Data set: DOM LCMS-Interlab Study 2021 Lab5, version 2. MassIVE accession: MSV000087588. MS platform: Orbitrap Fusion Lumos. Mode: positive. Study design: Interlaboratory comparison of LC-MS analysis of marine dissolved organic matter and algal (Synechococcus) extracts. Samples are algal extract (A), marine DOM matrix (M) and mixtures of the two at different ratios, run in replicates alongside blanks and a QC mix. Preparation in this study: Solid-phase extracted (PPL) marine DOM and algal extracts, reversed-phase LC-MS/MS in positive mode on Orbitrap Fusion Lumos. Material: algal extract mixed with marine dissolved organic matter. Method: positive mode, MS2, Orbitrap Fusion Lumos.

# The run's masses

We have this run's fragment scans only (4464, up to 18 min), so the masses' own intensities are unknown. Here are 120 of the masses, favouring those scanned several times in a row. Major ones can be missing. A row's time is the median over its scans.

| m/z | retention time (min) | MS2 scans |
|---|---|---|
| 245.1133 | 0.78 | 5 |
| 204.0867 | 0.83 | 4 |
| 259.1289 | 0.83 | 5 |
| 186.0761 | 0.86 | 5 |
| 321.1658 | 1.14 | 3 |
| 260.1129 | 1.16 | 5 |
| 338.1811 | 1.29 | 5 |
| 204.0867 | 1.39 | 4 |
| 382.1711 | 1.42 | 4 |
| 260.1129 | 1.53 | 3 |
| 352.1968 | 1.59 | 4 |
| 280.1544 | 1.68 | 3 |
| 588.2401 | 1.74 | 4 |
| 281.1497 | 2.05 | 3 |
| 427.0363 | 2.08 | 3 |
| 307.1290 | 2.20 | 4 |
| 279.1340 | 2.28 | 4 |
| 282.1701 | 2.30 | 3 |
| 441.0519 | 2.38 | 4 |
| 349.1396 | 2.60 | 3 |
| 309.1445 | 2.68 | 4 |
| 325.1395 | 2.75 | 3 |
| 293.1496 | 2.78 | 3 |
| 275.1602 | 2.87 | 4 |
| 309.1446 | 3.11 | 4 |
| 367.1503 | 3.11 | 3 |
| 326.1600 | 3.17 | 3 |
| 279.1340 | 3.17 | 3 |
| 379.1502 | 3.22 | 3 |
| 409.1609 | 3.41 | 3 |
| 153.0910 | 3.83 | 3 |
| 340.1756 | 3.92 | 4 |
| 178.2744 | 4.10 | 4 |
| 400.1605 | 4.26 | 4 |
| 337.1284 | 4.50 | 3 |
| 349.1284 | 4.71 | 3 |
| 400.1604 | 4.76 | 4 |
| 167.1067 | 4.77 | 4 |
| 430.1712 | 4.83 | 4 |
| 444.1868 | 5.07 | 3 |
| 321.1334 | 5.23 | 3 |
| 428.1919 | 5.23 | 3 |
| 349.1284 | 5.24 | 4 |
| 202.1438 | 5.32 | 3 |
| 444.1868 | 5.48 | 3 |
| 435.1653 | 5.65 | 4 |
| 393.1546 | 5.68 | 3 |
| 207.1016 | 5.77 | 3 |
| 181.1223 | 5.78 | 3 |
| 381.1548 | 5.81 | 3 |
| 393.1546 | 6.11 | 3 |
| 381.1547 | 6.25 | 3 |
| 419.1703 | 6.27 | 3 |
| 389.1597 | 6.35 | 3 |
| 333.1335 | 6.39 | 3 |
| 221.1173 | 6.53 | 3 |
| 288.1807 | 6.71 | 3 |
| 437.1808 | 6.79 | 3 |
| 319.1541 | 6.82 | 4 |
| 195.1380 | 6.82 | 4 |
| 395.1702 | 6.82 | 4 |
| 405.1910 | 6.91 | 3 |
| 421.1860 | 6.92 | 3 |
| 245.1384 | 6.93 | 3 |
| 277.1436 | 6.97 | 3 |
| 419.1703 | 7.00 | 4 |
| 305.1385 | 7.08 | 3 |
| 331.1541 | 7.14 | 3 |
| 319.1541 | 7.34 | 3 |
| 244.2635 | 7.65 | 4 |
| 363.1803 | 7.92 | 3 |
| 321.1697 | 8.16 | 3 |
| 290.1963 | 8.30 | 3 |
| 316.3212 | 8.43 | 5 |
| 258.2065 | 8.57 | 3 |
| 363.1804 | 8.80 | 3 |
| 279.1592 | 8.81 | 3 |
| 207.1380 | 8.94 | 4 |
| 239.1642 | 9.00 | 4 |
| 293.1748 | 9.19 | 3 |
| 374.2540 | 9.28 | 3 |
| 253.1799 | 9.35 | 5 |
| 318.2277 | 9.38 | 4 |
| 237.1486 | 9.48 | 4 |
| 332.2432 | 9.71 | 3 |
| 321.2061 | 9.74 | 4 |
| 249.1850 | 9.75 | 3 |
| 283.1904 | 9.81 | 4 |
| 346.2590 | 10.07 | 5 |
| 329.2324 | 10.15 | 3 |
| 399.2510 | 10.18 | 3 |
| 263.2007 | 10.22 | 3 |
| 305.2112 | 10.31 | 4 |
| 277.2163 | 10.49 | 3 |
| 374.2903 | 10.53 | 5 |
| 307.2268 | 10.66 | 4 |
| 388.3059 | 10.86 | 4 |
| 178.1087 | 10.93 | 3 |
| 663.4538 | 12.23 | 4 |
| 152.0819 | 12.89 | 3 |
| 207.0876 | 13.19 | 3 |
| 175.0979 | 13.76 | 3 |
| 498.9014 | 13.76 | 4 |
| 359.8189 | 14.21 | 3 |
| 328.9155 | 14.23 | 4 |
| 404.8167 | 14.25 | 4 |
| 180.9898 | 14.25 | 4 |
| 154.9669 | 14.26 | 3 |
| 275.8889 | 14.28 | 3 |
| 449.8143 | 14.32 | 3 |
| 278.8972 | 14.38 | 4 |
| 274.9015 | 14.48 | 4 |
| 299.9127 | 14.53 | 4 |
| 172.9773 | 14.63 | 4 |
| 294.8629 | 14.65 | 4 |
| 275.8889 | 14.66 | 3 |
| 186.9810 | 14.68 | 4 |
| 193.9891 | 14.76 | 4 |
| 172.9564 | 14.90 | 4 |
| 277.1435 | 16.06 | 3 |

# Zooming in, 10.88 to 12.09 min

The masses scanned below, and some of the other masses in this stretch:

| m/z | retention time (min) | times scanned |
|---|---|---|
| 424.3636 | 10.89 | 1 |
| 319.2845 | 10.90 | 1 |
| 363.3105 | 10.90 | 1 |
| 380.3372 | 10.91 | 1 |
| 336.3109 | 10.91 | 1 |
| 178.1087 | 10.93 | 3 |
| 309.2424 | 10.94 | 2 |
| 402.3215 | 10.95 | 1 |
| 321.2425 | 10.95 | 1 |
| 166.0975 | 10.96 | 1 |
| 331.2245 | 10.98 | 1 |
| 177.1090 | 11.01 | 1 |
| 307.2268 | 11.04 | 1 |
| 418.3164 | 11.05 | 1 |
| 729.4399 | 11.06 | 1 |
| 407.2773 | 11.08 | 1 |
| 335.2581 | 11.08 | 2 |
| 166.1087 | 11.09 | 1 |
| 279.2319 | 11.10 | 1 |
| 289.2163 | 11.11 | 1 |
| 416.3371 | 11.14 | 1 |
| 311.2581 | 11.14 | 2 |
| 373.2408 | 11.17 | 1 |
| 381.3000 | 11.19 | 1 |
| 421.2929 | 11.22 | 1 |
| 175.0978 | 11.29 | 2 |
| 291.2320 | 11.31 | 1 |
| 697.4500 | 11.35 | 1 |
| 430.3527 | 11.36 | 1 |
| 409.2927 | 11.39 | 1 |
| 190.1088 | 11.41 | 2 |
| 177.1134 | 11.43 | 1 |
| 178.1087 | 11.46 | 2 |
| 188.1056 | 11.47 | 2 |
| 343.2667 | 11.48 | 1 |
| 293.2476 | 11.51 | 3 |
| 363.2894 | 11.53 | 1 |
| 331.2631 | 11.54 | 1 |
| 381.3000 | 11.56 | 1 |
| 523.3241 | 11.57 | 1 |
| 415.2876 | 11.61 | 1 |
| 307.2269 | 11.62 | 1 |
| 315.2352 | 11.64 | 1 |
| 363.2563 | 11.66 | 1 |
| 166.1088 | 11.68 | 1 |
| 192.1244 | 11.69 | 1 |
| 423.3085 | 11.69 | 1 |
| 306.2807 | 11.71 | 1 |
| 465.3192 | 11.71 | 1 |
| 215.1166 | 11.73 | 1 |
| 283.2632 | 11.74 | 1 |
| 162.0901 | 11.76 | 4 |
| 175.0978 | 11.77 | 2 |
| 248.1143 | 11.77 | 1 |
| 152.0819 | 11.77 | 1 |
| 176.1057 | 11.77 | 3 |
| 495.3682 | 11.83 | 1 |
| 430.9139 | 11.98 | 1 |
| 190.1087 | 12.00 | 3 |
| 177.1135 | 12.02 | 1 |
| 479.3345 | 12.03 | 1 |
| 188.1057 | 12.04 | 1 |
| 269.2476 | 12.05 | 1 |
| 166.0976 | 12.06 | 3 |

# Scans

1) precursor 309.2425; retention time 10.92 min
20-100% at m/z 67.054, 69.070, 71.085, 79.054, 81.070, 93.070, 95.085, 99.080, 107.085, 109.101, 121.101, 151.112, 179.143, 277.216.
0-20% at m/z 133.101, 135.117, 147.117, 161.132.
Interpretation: Likely the lipid FA 18:3;O methyl ester (C19H32O3, [M+H]+). Estimated probability 0.74.
Fragment ions: m/z 67.054 C5H7+ | m/z 69.070 C5H9+ | m/z 71.085 C5H11+ | m/z 79.054 C6H7+ | m/z 81.070 C6H9+ | m/z 93.070 C7H9+ | m/z 95.085 C7H11+ | m/z 99.080 C6H11O+ | m/z 107.085 C8H11+ | m/z 109.101 C8H13+ | m/z 121.101 C9H13+ | m/z 133.101 C10H13+ | m/z 135.117 C10H15+ | m/z 147.117 C11H15+ | m/z 151.112 C10H15O+ | m/z 161.132 C12H17+ | m/z 179.143 C12H19O+ | m/z 277.216 C18H29O2+ (CH4O lost)

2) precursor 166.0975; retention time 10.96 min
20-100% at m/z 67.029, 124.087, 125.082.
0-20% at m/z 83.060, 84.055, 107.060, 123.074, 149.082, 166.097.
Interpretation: Tentative composition C8H12N3O+. A better scan would help confirm this. Some main peaks are unassigned, so the spectrum may be mixed.

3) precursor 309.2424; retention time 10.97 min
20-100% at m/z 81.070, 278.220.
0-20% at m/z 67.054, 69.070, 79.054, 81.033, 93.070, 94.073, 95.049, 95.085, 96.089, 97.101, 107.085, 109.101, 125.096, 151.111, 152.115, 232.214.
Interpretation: Composition C19H33O3+; not identified further. Estimated probability 0.99.
Fragment ions: m/z 67.054 C5H7+ | m/z 69.070 C5H9+ | m/z 79.054 C6H7+ | m/z 81.033 C5H5O+ | m/z 81.070 C6H9+ | m/z 93.070 C7H9+ | m/z 95.049 C6H7O+ | m/z 95.085 C7H11+ | m/z 97.101 C7H13+ | m/z 107.085 C8H11+ | m/z 109.101 C8H13+ | m/z 125.096 C8H13O+ | m/z 151.111 C10H15O+

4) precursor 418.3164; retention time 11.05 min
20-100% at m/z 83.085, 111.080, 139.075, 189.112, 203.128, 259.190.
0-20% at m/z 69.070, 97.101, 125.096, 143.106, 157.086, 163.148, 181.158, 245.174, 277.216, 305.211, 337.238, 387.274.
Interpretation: Composition C22H44NO6+; not identified further. Estimated probability 0.99.
Fragment ions: m/z 69.070 C5H9+ | m/z 83.085 C6H11+ | m/z 97.101 C7H13+ | m/z 111.080 C7H11O+ | m/z 125.096 C8H13O+ | m/z 139.075 C8H11O2+ | m/z 143.106 C8H15O2+ | m/z 157.086 C8H13O3+ | m/z 163.148 C12H19+ | m/z 181.158 C12H21O+ | m/z 189.112 C9H17O4+ | m/z 203.128 C10H19O4+ | m/z 245.174 C13H25O4+ | m/z 259.190 C14H27O4+ | m/z 305.211 C19H29O3+ | m/z 387.274 C21H39O6+ (CH5N lost)

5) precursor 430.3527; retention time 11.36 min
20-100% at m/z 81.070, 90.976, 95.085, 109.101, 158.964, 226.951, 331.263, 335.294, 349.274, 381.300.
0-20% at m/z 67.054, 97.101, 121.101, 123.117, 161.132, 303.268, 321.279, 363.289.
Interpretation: C24H48NO5+; most likely C24H44O5 as [M+NH4]+. No structure assigned. Estimated probability 0.99.
Fragment ions: m/z 67.054 C5H7+ | m/z 81.070 C6H9+ | m/z 95.085 C7H11+ | m/z 97.101 C7H13+ | m/z 109.101 C8H13+ | m/z 121.101 C9H13+ | m/z 123.117 C9H15+ | m/z 161.132 C12H17+ | m/z 303.268 C21H35O+ | m/z 321.279 C21H37O2+ | m/z 331.263 C22H35O2+ | m/z 335.294 C22H39O2+ | m/z 349.274 C22H37O3+ | m/z 363.289 C23H39O3+ | m/z 381.300 C23H41O4+

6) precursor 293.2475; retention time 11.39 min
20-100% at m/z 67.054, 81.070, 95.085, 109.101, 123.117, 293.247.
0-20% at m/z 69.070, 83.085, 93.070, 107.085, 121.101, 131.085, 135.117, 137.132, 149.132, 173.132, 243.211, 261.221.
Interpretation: Tentatively the lipid FA 18:3 methyl ester (C19H32O2, [M+H]+). Estimated probability 0.84.
Fragment ions: m/z 67.054 C5H7+ | m/z 69.070 C5H9+ | m/z 81.070 C6H9+ | m/z 83.085 C6H11+ | m/z 93.070 C7H9+ | m/z 95.085 C7H11+ | m/z 107.085 C8H11+ | m/z 109.101 C8H13+ | m/z 121.101 C9H13+ | m/z 123.117 C9H15+ | m/z 131.085 C10H11+ | m/z 135.117 C10H15+ | m/z 137.132 C10H17+ | m/z 149.132 C11H17+ | m/z 243.211 C18H27+ | m/z 261.221 C18H29O+ (CH4O lost) | m/z 293.247 C19H33O2+ (precursor)

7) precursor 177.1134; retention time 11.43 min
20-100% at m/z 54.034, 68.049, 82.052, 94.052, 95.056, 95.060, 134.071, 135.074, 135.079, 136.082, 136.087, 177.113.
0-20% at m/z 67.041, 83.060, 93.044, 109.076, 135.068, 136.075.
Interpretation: Fragments with one fitting formula: 136.087 C7H10N3+, 134.071 C7H8N3+, 109.076 C6H9N2+, 95.060 C5H7N2+, 93.044 C5H5N2+, 83.060 C4H7N2+, 68.049 C4H6N+, 54.034 C3H4N+.

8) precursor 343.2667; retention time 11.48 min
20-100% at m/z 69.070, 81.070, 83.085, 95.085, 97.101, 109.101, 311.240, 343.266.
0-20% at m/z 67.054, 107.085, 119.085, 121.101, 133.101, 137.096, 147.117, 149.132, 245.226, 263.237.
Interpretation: Tentative composition C20H39O2S+. Estimated probability 0.56.
Fragment ions: m/z 67.054 C5H7+ | m/z 69.070 C5H9+ | m/z 81.070 C6H9+ | m/z 83.085 C6H11+ | m/z 95.085 C7H11+ | m/z 97.101 C7H13+ | m/z 107.085 C8H11+ | m/z 109.101 C8H13+ | m/z 119.085 C9H11+ | m/z 121.101 C9H13+ | m/z 133.101 C10H13+ | m/z 137.096 C9H13O+ | m/z 147.117 C11H15+ | m/z 149.132 C11H17+ | m/z 245.226 C18H29+ | m/z 263.237 C18H31O+ | m/z 311.240 C19H35OS+ (CH4O lost) | m/z 343.266 C20H39O2S+ (precursor)

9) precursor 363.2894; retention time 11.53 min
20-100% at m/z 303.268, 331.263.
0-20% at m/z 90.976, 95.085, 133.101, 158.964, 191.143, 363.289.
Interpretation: C23H39O3+; most likely C23H38O3 as [M+H]+. No structure assigned. Estimated probability 0.89.
Fragment ions: m/z 191.143 C13H19O+ | m/z 303.268 C21H35O+ (C2H4O2 lost) | m/z 331.263 C22H35O2+ (CH4O lost) | m/z 363.289 C23H39O3+ (precursor)

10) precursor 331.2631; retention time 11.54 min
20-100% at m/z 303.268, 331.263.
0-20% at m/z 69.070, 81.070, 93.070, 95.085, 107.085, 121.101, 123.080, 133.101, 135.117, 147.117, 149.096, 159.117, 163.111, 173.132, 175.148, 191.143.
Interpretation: Composition C22H35O2+; not identified further. Estimated probability 1.00.
Fragment ions: m/z 69.070 C5H9+ | m/z 81.070 C6H9+ | m/z 93.070 C7H9+ | m/z 95.085 C7H11+ | m/z 107.085 C8H11+ | m/z 121.101 C9H13+ | m/z 123.080 C8H11O+ | m/z 133.101 C10H13+ | m/z 135.117 C10H15+ | m/z 147.117 C11H15+ | m/z 149.096 C10H13O+ | m/z 159.117 C12H15+ | m/z 163.111 C11H15O+ | m/z 173.132 C13H17+ | m/z 175.148 C13H19+ | m/z 191.143 C13H19O+ | m/z 303.268 C21H35O+ (CO lost) | m/z 331.263 C22H35O2+ (precursor)

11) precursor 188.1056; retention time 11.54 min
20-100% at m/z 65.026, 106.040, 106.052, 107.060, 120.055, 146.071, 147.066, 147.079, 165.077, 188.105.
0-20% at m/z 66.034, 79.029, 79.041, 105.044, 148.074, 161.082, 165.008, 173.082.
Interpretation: Fragments with one fitting formula: 173.082 C9H9N4+, 161.082 C8H9N4+, 147.066 C7H7N4+, 146.071 C8H8N3+, 120.055 C6H6N3+, 66.034 C4H4N+.

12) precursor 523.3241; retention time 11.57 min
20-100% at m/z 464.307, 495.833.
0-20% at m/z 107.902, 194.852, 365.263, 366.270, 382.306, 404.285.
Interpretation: Composition C27H48NaO8+; not identified further. A better scan would help confirm this.

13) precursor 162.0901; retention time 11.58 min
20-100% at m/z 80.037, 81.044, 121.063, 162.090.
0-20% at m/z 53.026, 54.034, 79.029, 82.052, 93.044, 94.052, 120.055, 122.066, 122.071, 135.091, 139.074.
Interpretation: Fragments with one fitting formula: 122.071 C6H8N3+, 120.055 C6H6N3+, 93.044 C5H5N2+, 54.034 C3H4N+.

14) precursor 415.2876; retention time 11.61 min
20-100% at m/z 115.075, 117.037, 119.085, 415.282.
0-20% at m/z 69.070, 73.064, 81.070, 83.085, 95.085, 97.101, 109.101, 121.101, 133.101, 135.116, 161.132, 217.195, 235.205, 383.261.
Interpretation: Candidate ion formulas, none certain: C23H43O4S+, score 0.53. If C23H43O4S+: assigned ions: 383.261 C22H39O3S+, 235.205 C16H27O+, 217.195 C16H25+, 161.132 C12H17+, 135.116 C10H15+, 133.101 C10H13+, 121.101 C9H13+, 119.085 C9H11+, 117.037 C5H9OS+, 115.075 C6H11O2+, 109.101 C8H13+, 97.101 C7H13+, 95.085 C7H11+, 83.085 C6H11+, 81.070 C6H9+, 73.064 C4H9O+, 69.070 C5H9+. Losses from the precursor: CH4O to 383.261.

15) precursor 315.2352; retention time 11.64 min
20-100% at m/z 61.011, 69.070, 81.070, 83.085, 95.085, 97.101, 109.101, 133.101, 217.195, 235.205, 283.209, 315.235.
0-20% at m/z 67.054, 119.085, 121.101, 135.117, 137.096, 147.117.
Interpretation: Candidate ion formulas, none certain: C18H35O2S+, score 0.87. If C18H35O2S+: fragment formulas: 283.209 C17H31OS+, 235.205 C16H27O+, 217.195 C16H25+, 147.117 C11H15+, 137.096 C9H13O+, 135.117 C10H15+, 133.101 C10H13+, 121.101 C9H13+, 119.085 C9H11+, 109.101 C8H13+, 97.101 C7H13+, 95.085 C7H11+, 83.085 C6H11+, 81.070 C6H9+, 69.070 C5H9+, 67.054 C5H7+, 61.011 C2H5S+. Losses from the precursor: CH4O to 283.209.

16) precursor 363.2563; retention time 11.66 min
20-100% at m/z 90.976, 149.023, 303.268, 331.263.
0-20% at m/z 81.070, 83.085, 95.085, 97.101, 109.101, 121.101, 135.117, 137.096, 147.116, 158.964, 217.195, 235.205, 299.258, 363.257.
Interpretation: Fragments with one fitting formula: 147.116 C11H15+, 137.096 C9H13O+, 135.117 C10H15+, 121.101 C9H13+, 109.101 C8H13+, 97.101 C7H13+, 95.085 C7H11+, 83.085 C6H11+, 81.070 C6H9+.

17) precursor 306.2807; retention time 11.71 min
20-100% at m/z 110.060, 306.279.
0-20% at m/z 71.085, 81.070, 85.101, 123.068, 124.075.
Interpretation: Fragments with one fitting formula: 124.075 C7H10NO+, 110.060 C6H8NO+, 71.085 C5H11+.

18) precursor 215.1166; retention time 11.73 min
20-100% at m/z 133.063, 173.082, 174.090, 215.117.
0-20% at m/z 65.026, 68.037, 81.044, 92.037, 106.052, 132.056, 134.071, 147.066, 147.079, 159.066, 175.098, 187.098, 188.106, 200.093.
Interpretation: Losses from the precursor: HCN to 188.106. Fragments with one fitting formula: 173.082 C9H9N4+, 159.066 C8H7N4+, 81.044 C4H5N2+.

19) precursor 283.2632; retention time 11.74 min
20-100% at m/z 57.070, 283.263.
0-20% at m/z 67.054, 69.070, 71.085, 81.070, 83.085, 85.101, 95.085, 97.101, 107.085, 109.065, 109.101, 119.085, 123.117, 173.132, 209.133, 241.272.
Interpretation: Composition C18H35O2+; not identified further. Estimated probability 1.00.
Structure candidates for C18H36O3 [M+H-H2O]+, most likely first: 2-Hydroxyethyl palmitate, CCCCCCCCCCCCCCCC(=O)OCCO (0.27) | other (0.73)
Fragment ions: m/z 57.070 C4H9+ | m/z 67.054 C5H7+ | m/z 69.070 C5H9+ | m/z 71.085 C5H11+ | m/z 81.070 C6H9+ | m/z 83.085 C6H11+ | m/z 85.101 C6H13+ | m/z 95.085 C7H11+ | m/z 97.101 C7H13+ | m/z 107.085 C8H11+ | m/z 109.065 C7H9O+ | m/z 109.101 C8H13+ | m/z 119.085 C9H11+ | m/z 123.117 C9H15+ | m/z 283.263 C18H35O2+ (precursor)

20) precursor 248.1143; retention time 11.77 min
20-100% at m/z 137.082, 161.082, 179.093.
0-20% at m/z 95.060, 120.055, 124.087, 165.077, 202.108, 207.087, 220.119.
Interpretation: Tentative composition C11H14N5O2+. Estimated probability 0.61.
Fragment ions: m/z 95.060 C5H7N2+ | m/z 120.055 C6H6N3+ | m/z 137.082 C6H9N4+ | m/z 161.082 C8H9N4+ (C3H5NO2 lost) | m/z 165.077 C7H9N4O+ (C4H5NO lost) | m/z 179.093 C8H11N4O+ (C3H3NO lost) | m/z 202.108 C10H12N5+ (CH2O2 lost) | m/z 207.087 C9H11N4O2+ (C2H3N lost) | m/z 220.119 C10H14N5O+ (CO lost)

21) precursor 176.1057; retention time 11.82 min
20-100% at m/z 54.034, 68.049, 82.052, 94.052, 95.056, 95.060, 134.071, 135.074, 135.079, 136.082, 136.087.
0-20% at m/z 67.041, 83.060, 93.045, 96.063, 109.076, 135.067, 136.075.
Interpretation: Fragments with one fitting formula: 136.087 C7H10N3+, 134.071 C7H8N3+, 109.076 C6H9N2+, 68.049 C4H6N+, 54.034 C3H4N+.

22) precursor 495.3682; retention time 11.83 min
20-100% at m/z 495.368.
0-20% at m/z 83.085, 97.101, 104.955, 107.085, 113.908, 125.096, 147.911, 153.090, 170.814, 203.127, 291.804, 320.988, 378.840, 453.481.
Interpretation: Tentative composition C29H51O6+. A better scan would help confirm this. Estimated probability 0.74.
Fragment ions: m/z 83.085 C6H11+ | m/z 97.101 C7H13+ | m/z 107.085 C8H11+ | m/z 125.096 C8H13O+ | m/z 153.090 C9H13O2+ | m/z 203.127 C10H19O4+ | m/z 495.368 C29H51O6+ (precursor)

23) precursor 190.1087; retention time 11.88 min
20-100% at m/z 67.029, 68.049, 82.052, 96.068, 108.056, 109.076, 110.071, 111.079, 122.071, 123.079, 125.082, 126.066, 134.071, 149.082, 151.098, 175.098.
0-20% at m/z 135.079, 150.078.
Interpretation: Composition C9H12N5+; not identified further. A better scan would help confirm this. Estimated probability 0.97.
Fragment ions: m/z 67.029 C3H3N2+ | m/z 68.049 C4H6N+ | m/z 108.056 C5H6N3+ (C4H6N2 lost) | m/z 109.076 C6H9N2+ (C3H3N3 lost) | m/z 110.071 C5H8N3+ (C4H4N2 lost) | m/z 122.071 C6H8N3+ (C3H4N2 lost) | m/z 123.079 C6H9N3+• | m/z 125.082 C5H9N4+ (C4H3N lost) | m/z 134.071 C7H8N3+ (C2H4N2 lost) | m/z 135.079 C7H9N3+• | m/z 149.082 C7H9N4+ (C2H3N lost) | m/z 150.078 C6H8N5+ (C3H4 lost) | m/z 151.098 C7H11N4+ (C2HN lost)

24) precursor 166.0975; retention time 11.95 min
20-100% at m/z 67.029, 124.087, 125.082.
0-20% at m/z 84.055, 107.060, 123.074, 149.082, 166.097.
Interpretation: Tentative composition C8H12N3O+. The call may need more than this one scan. Some main peaks are unassigned, so the spectrum may be mixed.

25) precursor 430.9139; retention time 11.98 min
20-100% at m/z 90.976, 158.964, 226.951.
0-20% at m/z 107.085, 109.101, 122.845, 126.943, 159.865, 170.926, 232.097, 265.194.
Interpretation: Reads as salt cluster ion. Estimated probability 0.80.

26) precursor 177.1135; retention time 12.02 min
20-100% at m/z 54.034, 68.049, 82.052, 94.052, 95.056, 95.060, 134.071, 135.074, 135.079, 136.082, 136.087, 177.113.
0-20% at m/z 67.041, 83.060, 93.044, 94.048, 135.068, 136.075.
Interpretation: Tentative composition C9H13N4+. Estimated probability 0.82.
Fragment ions: m/z 54.034 C3H4N+ | m/z 68.049 C4H6N+ | m/z 83.060 C4H7N2+ (C5H6N2 lost) | m/z 93.044 C5H5N2+ (C4H8N2 lost) | m/z 94.052 C5H6N2+• | m/z 95.060 C5H7N2+ (C4H6N2 lost) | m/z 134.071 C7H8N3+ (C2H5N lost) | m/z 135.079 C7H9N3+• | m/z 136.087 C7H10N3+ (C2H3N lost) | m/z 177.113 C9H13N4+ (precursor)

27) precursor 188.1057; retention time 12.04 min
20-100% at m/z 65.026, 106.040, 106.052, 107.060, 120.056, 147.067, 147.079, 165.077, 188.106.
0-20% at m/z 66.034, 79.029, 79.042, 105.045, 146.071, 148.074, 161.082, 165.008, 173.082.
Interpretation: Fragments with one fitting formula: 173.082 C9H9N4+, 161.082 C8H9N4+, 147.067 C7H7N4+, 146.071 C8H8N3+, 120.056 C6H6N3+, 66.034 C4H4N+.

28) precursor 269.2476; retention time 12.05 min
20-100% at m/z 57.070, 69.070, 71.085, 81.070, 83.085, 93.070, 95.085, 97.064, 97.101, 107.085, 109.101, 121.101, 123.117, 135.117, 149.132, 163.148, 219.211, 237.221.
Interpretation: Composition C17H33O2+; not identified further. Estimated probability 1.00. Class: Fatty Acyls.
Structure candidates for C17H34O3 [M+H-H2O]+, most likely first: methyl 7-hydroxyhexadecanoate, CCCCCCCCCC(O)CCCCCC(=O)OC (0.07) | methyl 10-hydroxyhexadecanoate, CCCCCCC(O)CCCCCCCCC(=O)OC (0.07) | methyl 8-hydroxyhexadecanoate, CCCCCCCCC(O)CCCCCCC(=O)OC (0.06) | methyl 6-hydroxyhexadecanoate, CCCCCCCCCCC(O)CCCCC(=O)OC (0.05) | methyl 9-hydroxyhexadecanoate, CCCCCCCC(O)CCCCCCCC(=O)OC (0.03) | other (0.72)
Fragment ions: m/z 57.070 C4H9+ | m/z 69.070 C5H9+ | m/z 71.085 C5H11+ | m/z 81.070 C6H9+ | m/z 83.085 C6H11+ | m/z 93.070 C7H9+ | m/z 95.085 C7H11+ | m/z 97.064 C6H9O+ | m/z 97.101 C7H13+ | m/z 107.085 C8H11+ | m/z 109.101 C8H13+ | m/z 121.101 C9H13+ | m/z 123.117 C9H15+ | m/z 135.117 C10H15+ | m/z 219.211 C16H27+ | m/z 237.221 C16H29O+ (CH4O lost)

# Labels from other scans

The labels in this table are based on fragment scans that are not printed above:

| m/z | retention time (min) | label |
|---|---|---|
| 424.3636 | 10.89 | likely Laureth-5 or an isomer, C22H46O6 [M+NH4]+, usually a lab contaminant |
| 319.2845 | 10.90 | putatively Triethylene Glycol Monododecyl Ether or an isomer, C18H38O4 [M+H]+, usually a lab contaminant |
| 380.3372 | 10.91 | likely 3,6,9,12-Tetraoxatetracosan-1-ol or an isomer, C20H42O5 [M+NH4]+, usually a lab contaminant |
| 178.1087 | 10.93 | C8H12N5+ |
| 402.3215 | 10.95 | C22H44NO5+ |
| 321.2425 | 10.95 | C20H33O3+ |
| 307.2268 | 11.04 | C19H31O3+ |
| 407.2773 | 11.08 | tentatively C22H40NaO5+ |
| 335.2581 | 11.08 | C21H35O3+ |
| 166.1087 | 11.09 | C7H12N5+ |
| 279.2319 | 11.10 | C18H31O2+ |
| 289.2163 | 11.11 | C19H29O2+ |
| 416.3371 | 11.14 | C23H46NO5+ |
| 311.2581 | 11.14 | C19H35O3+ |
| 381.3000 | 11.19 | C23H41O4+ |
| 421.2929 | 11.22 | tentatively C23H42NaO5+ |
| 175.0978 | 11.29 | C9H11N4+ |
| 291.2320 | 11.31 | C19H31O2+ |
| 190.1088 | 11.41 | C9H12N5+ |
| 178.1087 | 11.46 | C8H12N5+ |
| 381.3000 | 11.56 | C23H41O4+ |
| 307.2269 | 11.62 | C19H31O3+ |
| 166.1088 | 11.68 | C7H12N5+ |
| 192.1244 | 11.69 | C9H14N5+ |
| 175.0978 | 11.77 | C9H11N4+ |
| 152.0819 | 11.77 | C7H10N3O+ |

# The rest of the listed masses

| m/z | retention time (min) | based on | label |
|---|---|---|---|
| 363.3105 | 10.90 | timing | probably [M+H]+ of the molecule that gives 380.3372 (likely 3,6,9,12-Tetraoxatetracosan-1-ol or an isomer), usually a lab contaminant |
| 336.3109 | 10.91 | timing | probably [M+NH4]+ of the molecule that gives 319.2845 (putatively Triethylene Glycol Monododecyl Ether or an isomer), usually a lab contaminant |
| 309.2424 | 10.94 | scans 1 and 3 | likely FA 18:3;O methyl ester, C19H32O3 [M+H]+ |
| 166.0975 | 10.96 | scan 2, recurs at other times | tentatively C8H12N3O+ (the spectrum may be mixed) (perhaps background, or a peak's tail) |
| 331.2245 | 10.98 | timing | probably [M+Na]+ of the molecule that gives 309.2424 (likely FA 18:3;O methyl ester) |
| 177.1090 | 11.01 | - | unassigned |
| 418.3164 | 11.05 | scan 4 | C22H44NO6+ |
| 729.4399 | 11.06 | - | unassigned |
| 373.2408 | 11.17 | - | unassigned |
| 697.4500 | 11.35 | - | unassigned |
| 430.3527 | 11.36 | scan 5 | probably C24H44O5 [M+NH4]+ |
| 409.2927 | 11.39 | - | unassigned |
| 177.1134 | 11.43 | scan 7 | unassigned |
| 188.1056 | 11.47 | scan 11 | unassigned |
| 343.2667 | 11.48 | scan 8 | tentatively C20H39O2S+ |
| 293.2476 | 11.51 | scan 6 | tentatively FA 18:3 methyl ester, C19H32O2 [M+H]+ |
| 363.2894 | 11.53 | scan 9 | probably C23H38O3 [M+H]+ |
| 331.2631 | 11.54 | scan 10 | C22H35O2+ |
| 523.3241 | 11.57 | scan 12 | probably C27H48NaO8+ |
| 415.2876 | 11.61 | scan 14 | unassigned |
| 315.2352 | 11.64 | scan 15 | unassigned |
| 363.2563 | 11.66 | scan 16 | unassigned |
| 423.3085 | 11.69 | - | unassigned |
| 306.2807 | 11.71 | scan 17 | unassigned |
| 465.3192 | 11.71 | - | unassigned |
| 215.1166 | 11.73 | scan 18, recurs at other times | unassigned (perhaps background, or a peak's tail) |
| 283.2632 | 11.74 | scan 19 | C18H35O2+ |
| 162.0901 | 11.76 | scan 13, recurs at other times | unassigned (perhaps background, or a peak's tail) |
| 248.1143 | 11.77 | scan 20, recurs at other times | tentatively C11H14N5O2+ (perhaps background, or a peak's tail) |
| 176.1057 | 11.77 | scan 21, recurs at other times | unassigned (perhaps background, or a peak's tail) |
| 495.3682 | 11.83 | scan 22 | tentatively C29H51O6+ |
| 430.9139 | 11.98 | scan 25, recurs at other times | probably a salt cluster ion (perhaps background, or a peak's tail) |
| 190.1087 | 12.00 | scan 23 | probably C9H12N5+ |
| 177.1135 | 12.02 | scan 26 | tentatively C9H13N4+ |
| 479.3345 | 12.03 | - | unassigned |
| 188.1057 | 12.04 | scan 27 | unassigned |
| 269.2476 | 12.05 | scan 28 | C17H33O2+ |
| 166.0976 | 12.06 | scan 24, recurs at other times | tentatively C8H12N3O+ (the spectrum may be mixed) (perhaps background, or a peak's tail) |

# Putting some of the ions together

- At 10.90 min, 2 masses probably come from one molecule, putatively Triethylene Glycol Monododecyl Ether or an isomer (C18H38O4), usually a lab contaminant: 319.2845 [M+H]+ and 336.3109 [M+NH4]+.
- At 10.91 min, 2 masses probably come from one molecule, likely 3,6,9,12-Tetraoxatetracosan-1-ol or an isomer (C20H42O5), usually a lab contaminant: 380.3372 [M+NH4]+ and 363.3105 [M+H]+.
- At 10.94 min, 2 masses probably come from one molecule, likely FA 18:3;O methyl ester (C19H32O3): 309.2424 [M+H]+ and 331.2245 [M+Na]+.